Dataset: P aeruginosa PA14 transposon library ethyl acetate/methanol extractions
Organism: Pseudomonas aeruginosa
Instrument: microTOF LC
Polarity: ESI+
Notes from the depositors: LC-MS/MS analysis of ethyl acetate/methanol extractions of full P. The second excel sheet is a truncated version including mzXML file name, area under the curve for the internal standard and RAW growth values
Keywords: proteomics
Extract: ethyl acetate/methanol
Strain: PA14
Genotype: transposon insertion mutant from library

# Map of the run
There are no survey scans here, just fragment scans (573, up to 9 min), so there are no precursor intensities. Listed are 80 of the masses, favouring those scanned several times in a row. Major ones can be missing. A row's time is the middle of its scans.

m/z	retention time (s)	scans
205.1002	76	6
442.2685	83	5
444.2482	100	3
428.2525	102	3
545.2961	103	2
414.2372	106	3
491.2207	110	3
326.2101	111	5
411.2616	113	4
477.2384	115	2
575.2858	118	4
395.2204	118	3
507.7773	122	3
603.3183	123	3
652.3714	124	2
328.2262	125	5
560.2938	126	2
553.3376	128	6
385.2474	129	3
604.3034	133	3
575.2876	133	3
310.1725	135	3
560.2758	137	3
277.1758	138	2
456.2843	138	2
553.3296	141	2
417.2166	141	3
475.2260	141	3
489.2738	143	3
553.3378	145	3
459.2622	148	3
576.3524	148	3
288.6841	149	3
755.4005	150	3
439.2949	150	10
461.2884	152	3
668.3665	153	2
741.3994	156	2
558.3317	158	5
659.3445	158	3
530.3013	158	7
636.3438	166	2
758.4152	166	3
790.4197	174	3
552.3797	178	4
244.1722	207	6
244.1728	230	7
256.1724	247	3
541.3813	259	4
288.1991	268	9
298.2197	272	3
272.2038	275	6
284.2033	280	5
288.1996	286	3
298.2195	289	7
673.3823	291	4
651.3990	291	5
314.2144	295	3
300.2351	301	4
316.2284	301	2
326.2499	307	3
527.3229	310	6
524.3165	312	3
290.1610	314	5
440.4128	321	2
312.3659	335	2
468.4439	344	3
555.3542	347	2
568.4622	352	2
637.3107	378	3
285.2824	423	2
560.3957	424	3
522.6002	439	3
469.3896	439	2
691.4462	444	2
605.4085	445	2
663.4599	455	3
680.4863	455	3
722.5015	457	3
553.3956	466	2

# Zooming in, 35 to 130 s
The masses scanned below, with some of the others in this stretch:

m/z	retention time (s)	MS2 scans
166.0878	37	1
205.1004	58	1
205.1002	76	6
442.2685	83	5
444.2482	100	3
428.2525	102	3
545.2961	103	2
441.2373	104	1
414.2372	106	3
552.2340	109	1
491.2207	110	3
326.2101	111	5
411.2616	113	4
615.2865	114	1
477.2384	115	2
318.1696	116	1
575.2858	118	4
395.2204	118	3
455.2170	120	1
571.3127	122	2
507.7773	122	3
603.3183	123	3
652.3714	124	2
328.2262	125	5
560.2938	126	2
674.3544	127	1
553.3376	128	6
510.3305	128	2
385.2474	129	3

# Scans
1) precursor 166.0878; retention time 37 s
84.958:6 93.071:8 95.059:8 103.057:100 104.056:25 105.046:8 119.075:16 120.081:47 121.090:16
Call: Ion formula C9H12NO2+; adduct and structure open. This scan alone may not settle the call. Some main peaks are unassigned, so the spectrum may be mixed.

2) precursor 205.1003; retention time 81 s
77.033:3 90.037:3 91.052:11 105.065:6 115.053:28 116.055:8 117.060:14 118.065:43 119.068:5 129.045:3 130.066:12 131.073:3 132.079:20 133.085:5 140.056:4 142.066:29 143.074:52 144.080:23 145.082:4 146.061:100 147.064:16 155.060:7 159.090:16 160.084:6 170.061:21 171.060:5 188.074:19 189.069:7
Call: [M+H]+ of C11H12N2O2, probably Tryptophan, NC(Cc1c[nH]c2ccccc12)C(=O)O. Estimated probability 0.71.
Annotated peaks: 91.052: C7H7+ (C4H6N2O2 lost); 105.065: C3H9N2O2+ (C8H4 lost); 115.053: C9H7+ (C2H6N2O2 lost); 118.065: C8H8N+ (piece *c1c[nH]c2ccccc12); 130.066: C9H8N+ indolylmethyl (quinolinium); 142.066: C10H8N+ (CH5NO2 lost); 146.061: C9H8NO+ (C2H5NO lost); 155.060: C10H7N2+; 159.090: C10H11N2+ tryptophan immonium; 170.061: C11H8NO+ (H2O + NH3 lost)
Chance of each structure for C11H12N2O2 [M+H]+: Tryptophan, NC(Cc1c[nH]c2ccccc12)C(=O)O: 0.71; none of these: 0.29

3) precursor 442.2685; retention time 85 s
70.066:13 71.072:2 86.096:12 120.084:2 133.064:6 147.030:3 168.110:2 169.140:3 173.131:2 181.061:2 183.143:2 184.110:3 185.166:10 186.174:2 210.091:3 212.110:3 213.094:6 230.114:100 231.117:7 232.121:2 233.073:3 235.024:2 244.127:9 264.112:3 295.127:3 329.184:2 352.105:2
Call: Ion formula probably C20H36N5O6+. This scan alone may not settle the call. Estimated probability 0.59.
Annotated peaks: 70.066: C4H8N+; 86.096: C5H12N+; 133.064: C9H9O+; 185.166: C10H21N2O+; 230.114: C9H16N3O4+

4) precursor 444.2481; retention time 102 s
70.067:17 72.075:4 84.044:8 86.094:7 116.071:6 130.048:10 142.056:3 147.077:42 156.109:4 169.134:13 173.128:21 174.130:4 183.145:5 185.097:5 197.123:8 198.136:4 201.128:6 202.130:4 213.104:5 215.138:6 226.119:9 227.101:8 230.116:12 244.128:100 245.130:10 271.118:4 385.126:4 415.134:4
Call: C19H34N5O7+; most likely C19H33N5O7 as [M+H]+. No structure assigned. Estimated probability 0.90.
Annotated peaks: 70.067: C4H8N+; 84.044: C4H6NO+; 116.071: C5H10NO2+; 147.077: C5H11N2O3+; 169.134: C9H17N2O+; 173.128: C8H17N2O2+; 185.097: C13H13O+; 197.123: C5H17N4O4+; 201.128: C14H17O+; 213.104: C13H13N2O+; 226.119: C10H16N3O3+; 244.128: C10H18N3O4+; 271.118: C13H19O6+ (C6H15N5O lost)
Chance of each structure for C19H33N5O7 [M+H]+: CCC(C)C(NC(=O)C(N)CO)C(=O)N1CCCC1C(=O)NC(CCC(N)=O)C(=O)O (in silico): 0.07; CC(C)CC(NC(=O)C(N)CO)C(=O)N1CCCC1C(=O)NC(CCC(N)=O)C(=O)O (in silico): 0.05; none of these: 0.88

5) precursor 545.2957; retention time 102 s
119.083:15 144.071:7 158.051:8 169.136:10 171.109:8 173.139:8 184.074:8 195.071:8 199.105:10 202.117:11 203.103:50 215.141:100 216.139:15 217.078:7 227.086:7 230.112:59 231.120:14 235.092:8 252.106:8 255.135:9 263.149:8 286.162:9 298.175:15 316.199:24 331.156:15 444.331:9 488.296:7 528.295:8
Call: C23H41N6O9+; most likely C23H40N6O9 as [M+H]+. No structure assigned. This scan alone may not settle the call. Estimated probability 0.92.
Annotated peaks: 119.083: C4H11N2O2+; 173.139: C7H17N4O+; 195.071: C4H11N4O5+; 216.139: C14H18NO+; 252.106: C9H18NO7+; 331.156: C8H23N6O8+
Chance of each structure for C23H40N6O9 [M+H]+: CC(C)C(NC(=O)C1CCCN1C(=O)C(NC(=O)C(CCC(N)=O)NC(=O)C(N)C(C)O)C(C)O)C(=O)O (in silico): 0.19; none of these: 0.81

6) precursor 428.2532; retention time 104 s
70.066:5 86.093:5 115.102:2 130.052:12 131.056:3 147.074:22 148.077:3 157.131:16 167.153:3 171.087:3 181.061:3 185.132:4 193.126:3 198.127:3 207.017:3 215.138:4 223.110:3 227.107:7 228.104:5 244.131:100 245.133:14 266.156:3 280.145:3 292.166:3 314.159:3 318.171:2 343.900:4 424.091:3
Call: C19H34N5O6+; most likely C19H33N5O6 as [M+H]+. No structure assigned. Estimated probability 0.95. Likely class: Polypeptides.
Annotated peaks: 70.066: C4H8N+; 227.107: C15H15O2+; 228.104: C14H14NO2+; 244.131: C10H18N3O4+ (C9H16N2O2 lost)
Chance of each structure for C19H33N5O6 [M+H]+: CCC(C)C(NC(=O)C(C)N)C(=O)N1CCCC1C(=O)NC(CCC(N)=O)C(=O)O (in silico): 0.14; CC(C)CC(NC(=O)C(C)N)C(=O)N1CCCC1C(=O)NC(CCC(N)=O)C(=O)O (in silico): 0.09; none of these: 0.77

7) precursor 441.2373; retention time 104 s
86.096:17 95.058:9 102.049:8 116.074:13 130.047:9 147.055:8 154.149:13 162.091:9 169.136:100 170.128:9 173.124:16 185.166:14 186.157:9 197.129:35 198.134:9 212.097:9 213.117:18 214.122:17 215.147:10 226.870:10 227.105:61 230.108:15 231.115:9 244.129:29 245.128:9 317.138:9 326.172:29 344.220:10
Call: C20H33N4O7+; most likely C20H32N4O7 as [M+H]+. No structure assigned. This scan alone may not settle the call. Estimated probability 0.75.
Annotated peaks: 86.096: C5H12N+; 95.058: C5H7N2+; 147.055: C8H7N2O+; 162.091: C10H12NO+; 170.128: C8H16N3O+; 185.166: C10H21N2O+; 197.129: C10H17N2O2+; 213.117: C5H17N4O5+; 214.122: C14H16NO+; 244.129: C10H18N3O4+ (C10H15NO3 lost); 245.128: C14H17N2O2+ (C6H16N2O5 lost); 326.172: C15H24N3O5+ (C5H9NO2 lost); 344.220: C16H30N3O5+ (C4H3NO2 lost)

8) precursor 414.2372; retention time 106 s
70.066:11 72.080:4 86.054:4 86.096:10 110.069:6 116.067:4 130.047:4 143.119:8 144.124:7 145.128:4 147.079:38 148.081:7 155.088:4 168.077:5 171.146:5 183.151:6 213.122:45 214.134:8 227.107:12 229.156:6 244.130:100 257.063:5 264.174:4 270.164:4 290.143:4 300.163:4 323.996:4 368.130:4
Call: C18H32N5O6+; most likely C18H31N5O6 as [M+H]+. No structure assigned. Estimated probability 0.93.
Annotated peaks: 70.066: C4H8N+; 72.080: C4H10N+; 86.096: C5H12N+; 143.119: C7H15N2O+; 144.124: C5H14N5+; 147.079: C10H11O+; 168.077: C7H10N3O2+; 183.151: C10H19N2O+; 214.134: C13H16N3+; 227.107: C15H15O2+; 229.156: C11H21N2O3+ (C7H11N3O3 lost); 264.174: C14H22N3O2+ (C4H10N2O4 lost); 270.164: C9H24N3O6+ (C9H8N2 lost); 290.143: C10H20N5O5+ (C8H12O lost)
Chance of each structure for C18H31N5O6 [M+H]+: CCC(C)C(NC(=O)CN)C(=O)N1CCCC1C(=O)NC(CCC(N)=O)C(=O)O (in silico): 0.12; CC(C)CC(NC(=O)CN)C(=O)N1CCCC1C(=O)NC(CCC(N)=O)C(=O)O (in silico): 0.08; none of these: 0.80

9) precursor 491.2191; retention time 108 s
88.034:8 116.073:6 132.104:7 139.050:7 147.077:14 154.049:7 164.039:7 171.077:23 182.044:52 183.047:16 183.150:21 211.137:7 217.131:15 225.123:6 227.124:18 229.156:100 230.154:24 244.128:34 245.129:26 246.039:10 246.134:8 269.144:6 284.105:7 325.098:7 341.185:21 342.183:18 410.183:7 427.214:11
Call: C20H35N4O8S+; most likely C20H34N4O8S as [M+H]+. No structure assigned. Estimated probability 0.92.
Annotated peaks: 139.050: C6H7N2O2+; 147.077: C5H11N2O3+; 154.049: C7H8NO3+; 164.039: C5H10NO3S+; 171.077: C7H11N2O3+; 182.044: C8H8NO4+; 183.150: C10H19N2O+; 217.131: C8H17N4O3+; 225.123: C11H17N2O3+; 229.156: C11H21N2O3+; 230.154: C15H20NO+; 244.128: C10H18N3O4+; 245.129: C14H17N2O2+; 284.105: C12H18N3O3S+

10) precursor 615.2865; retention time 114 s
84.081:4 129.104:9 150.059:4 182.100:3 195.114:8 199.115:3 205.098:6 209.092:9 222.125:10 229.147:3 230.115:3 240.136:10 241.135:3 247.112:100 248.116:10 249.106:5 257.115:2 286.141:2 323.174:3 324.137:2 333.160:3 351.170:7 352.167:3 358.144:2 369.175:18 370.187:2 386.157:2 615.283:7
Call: C26H43N6O9S+; most likely C26H42N6O9S as [M+H]+. No structure assigned. Estimated probability 0.91.
Annotated peaks: 150.059: C5H12NO2S+; 205.098: C11H13N2O2+; 209.092: C10H13N2O3+; 615.283: C26H43N6O9S+ (precursor)
Chance of each structure for C26H42N6O9S [M+H]+: CSCCC(NC(=O)C1CCCN1C(=O)C(CCC(=O)O)NC(=O)C(CCCCN)NC(=O)C1CCC(=O)N1)C(=O)O (in silico): 0.21; none of these: 0.79

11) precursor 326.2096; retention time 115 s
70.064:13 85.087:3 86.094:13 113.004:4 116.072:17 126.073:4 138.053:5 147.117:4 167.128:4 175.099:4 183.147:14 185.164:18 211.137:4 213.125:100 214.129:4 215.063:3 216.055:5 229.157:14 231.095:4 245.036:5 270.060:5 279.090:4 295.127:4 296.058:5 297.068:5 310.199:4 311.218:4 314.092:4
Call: Ion formula probably C16H28N3O4+. Estimated probability 0.58.
Annotated peaks: 70.064: C4H8N+; 116.072: C5H10NO2+; 147.117: C11H15+ (C5H13N3O4 lost); 185.164: C10H21N2O+ (C6H7NO3 lost)
Chance of each structure for C16H27N3O4 [M+H]+: Ile-Pro-Pro, CCC(C)C(N)C(=O)N1CCCC1C(=O)N1CCCC1C(=O)O: 0.33; Leu-Pro-Pro, CC(C)CC(N)C(=O)N1CCCC1C(=O)N1CCCC1C(=O)O: 0.19; none of these: 0.48

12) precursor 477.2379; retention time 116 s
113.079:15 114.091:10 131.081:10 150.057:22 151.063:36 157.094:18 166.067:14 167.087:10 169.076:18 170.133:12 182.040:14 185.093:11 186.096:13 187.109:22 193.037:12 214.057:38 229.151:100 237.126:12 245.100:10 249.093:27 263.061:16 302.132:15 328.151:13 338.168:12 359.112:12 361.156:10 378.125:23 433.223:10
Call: C20H37N4O7S+; most likely C20H36N4O7S as [M+H]+. No structure assigned. This scan alone may not settle the call. Estimated probability 0.83.
Annotated peaks: 114.091: C6H12NO+; 131.081: C5H11N2O2+; 150.057: C5H12NO2S+; 185.093: C8H13N2O3+; 186.096: C9H16NOS+; 187.109: C8H15N2O3+; 302.132: C12H20N3O6+ (C8H17NOS lost); 338.168: C16H24N3O5+; 359.112: C16H23O7S+ (C4H14N4 lost)
Chance of each structure for C20H36N4O7S [M+H]+: CCC(C)C(NC(=O)C1CCCN1C(=O)C(CCS(C)=O)NC(=O)C(N)C(C)O)C(=O)O (in silico): 0.07; CC(C)CC(NC(=O)C1CCCN1C(=O)C(CCS(C)=O)NC(=O)C(N)C(C)O)C(=O)O (in silico): 0.03; none of these: 0.90

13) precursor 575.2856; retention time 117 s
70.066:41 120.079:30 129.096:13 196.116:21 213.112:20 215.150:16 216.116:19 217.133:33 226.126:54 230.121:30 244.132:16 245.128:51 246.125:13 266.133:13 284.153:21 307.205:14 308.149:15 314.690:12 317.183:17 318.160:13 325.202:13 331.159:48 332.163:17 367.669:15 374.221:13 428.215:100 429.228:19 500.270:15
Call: Tentatively NC(=O)CCC(NC(=O)C1CCCN1C(=O)C1CCCN1C(=O)C(N)Cc1ccccc1)C(=O)NC(CO)C(=O)O or a related isomer (C27H38N6O8, [M+H]+). This scan alone may not settle the call. Estimated probability 0.70.
Annotated peaks: 70.066: C4H8N+; 120.079: C8H10N+; 215.150: C9H19N4O2+; 217.133: C13H17N2O+; 226.126: C8H20NO6+; 244.132: C15H18NO2+; 245.128: C14H17N2O2+; 266.133: C9H20N3O6+

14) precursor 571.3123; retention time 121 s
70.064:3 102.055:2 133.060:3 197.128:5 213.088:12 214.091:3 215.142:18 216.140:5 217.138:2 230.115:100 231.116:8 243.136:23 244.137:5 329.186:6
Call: C25H43N6O9+; most likely C25H42N6O9 as [M+H]+. No structure assigned. Estimated probability 0.98.
Annotated peaks: 197.128: C10H17N2O2+; 216.140: C14H18NO+; 230.115: C9H16N3O4+
Chance of each structure for C25H42N6O9 [M+H]+: CCC(C)C(NC(=O)C(N)CCC(=O)O)C(=O)NC(C(=O)N1CCCC1C(=O)NC(CC(N)=O)C(=O)O)C(C)C: 0.49; none of these: 0.51

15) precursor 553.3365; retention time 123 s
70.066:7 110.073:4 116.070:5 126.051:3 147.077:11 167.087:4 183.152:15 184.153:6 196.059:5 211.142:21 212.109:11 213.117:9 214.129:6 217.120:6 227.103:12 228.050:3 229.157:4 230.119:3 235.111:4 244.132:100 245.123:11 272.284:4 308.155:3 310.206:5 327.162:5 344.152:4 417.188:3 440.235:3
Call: C26H45N6O7+; most likely C26H44N6O7 as [M+H]+. No structure assigned. Estimated probability 0.91.
Annotated peaks: 70.066: C4H8N+; 116.070: C5H10NO2+; 147.077: C5H11N2O3+; 212.109: C14H14NO+; 213.117: C5H17N4O5+; 214.129: C8H16N5O2+; 310.206: C11H28N5O5+; 327.162: C9H23N6O7+
Chance of each structure for C26H44N6O7 [M+H]+: CC(C)CC(N)C(=O)N1CCCC1C(=O)NC(C(=O)N1CCCC1C(=O)NC(CCC(N)=O)C(=O)O)C(C)C: 0.43; CCC(C)C(N)C(=O)N1CCCC1C(=O)NC(C(=O)N1CCCC1C(=O)NC(CCC(N)=O)C(=O)O)C(C)C (in silico): 0.07; none of these: 0.50

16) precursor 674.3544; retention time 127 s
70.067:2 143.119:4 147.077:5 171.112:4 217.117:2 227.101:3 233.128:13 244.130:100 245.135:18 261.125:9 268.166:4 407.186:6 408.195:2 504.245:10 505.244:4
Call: C32H48N7O9+; most likely C32H47N7O9 as [M+H]+. No structure assigned. Estimated probability 0.96.
Annotated peaks: 147.077: C5H11N2O3+; 233.128: C13H17N2O2+
Chance of each structure for C32H47N7O9 [M+H]+: CC(N)C(=O)NC(C(=O)N1CCCC1C(=O)NC(Cc1ccc(O)cc1)C(=O)N1CCCC1C(=O)NC(CCC(N)=O)C(=O)O)C(C)C: 0.45; none of these: 0.55

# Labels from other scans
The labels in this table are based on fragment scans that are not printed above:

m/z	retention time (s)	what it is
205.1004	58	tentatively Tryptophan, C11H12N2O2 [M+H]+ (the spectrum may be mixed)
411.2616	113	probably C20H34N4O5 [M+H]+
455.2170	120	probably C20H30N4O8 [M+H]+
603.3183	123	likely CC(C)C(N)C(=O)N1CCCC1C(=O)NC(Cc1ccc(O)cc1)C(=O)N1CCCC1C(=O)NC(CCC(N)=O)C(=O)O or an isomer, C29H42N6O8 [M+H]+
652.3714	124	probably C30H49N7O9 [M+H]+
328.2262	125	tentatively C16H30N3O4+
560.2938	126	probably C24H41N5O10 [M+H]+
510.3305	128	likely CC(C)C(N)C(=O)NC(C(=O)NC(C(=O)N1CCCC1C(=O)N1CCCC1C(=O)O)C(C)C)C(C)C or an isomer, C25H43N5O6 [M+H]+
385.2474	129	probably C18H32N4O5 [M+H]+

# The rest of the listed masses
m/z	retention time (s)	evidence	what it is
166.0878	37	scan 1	probably C9H12NO2+ (the spectrum may be mixed)
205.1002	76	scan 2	likely Tryptophan, C11H12N2O2 [M+H]+
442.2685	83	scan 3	tentatively C20H36N5O6+
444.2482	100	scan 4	probably C19H33N5O7 [M+H]+
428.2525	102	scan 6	probably C19H33N5O6 [M+H]+
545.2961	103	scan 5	probably C23H40N6O9 [M+H]+
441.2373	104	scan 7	probably C20H32N4O7 [M+H]+
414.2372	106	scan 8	probably C18H31N5O6 [M+H]+
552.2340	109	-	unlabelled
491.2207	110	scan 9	probably C20H34N4O8S [M+H]+
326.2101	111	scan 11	tentatively C16H28N3O4+
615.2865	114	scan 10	probably C26H42N6O9S [M+H]+
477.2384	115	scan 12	probably C20H36N4O7S [M+H]+
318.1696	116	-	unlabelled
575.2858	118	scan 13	tentatively NC(=O)CCC(NC(=O)C1CCCN1C(=O)C1CCCN1C(=O)C(N)Cc1ccccc1)C(=O)NC(CO)C(=O)O or an isomer, C27H38N6O8 [M+H]+
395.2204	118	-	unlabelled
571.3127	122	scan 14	probably C25H42N6O9 [M+H]+
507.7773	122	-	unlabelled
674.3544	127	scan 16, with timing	probably C32H47N7O9 [M+H]+, though it may just be [M+Na]+ of the molecule that gives 652.3714 (C30H49N7O9)
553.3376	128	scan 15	probably C26H44N6O7 [M+H]+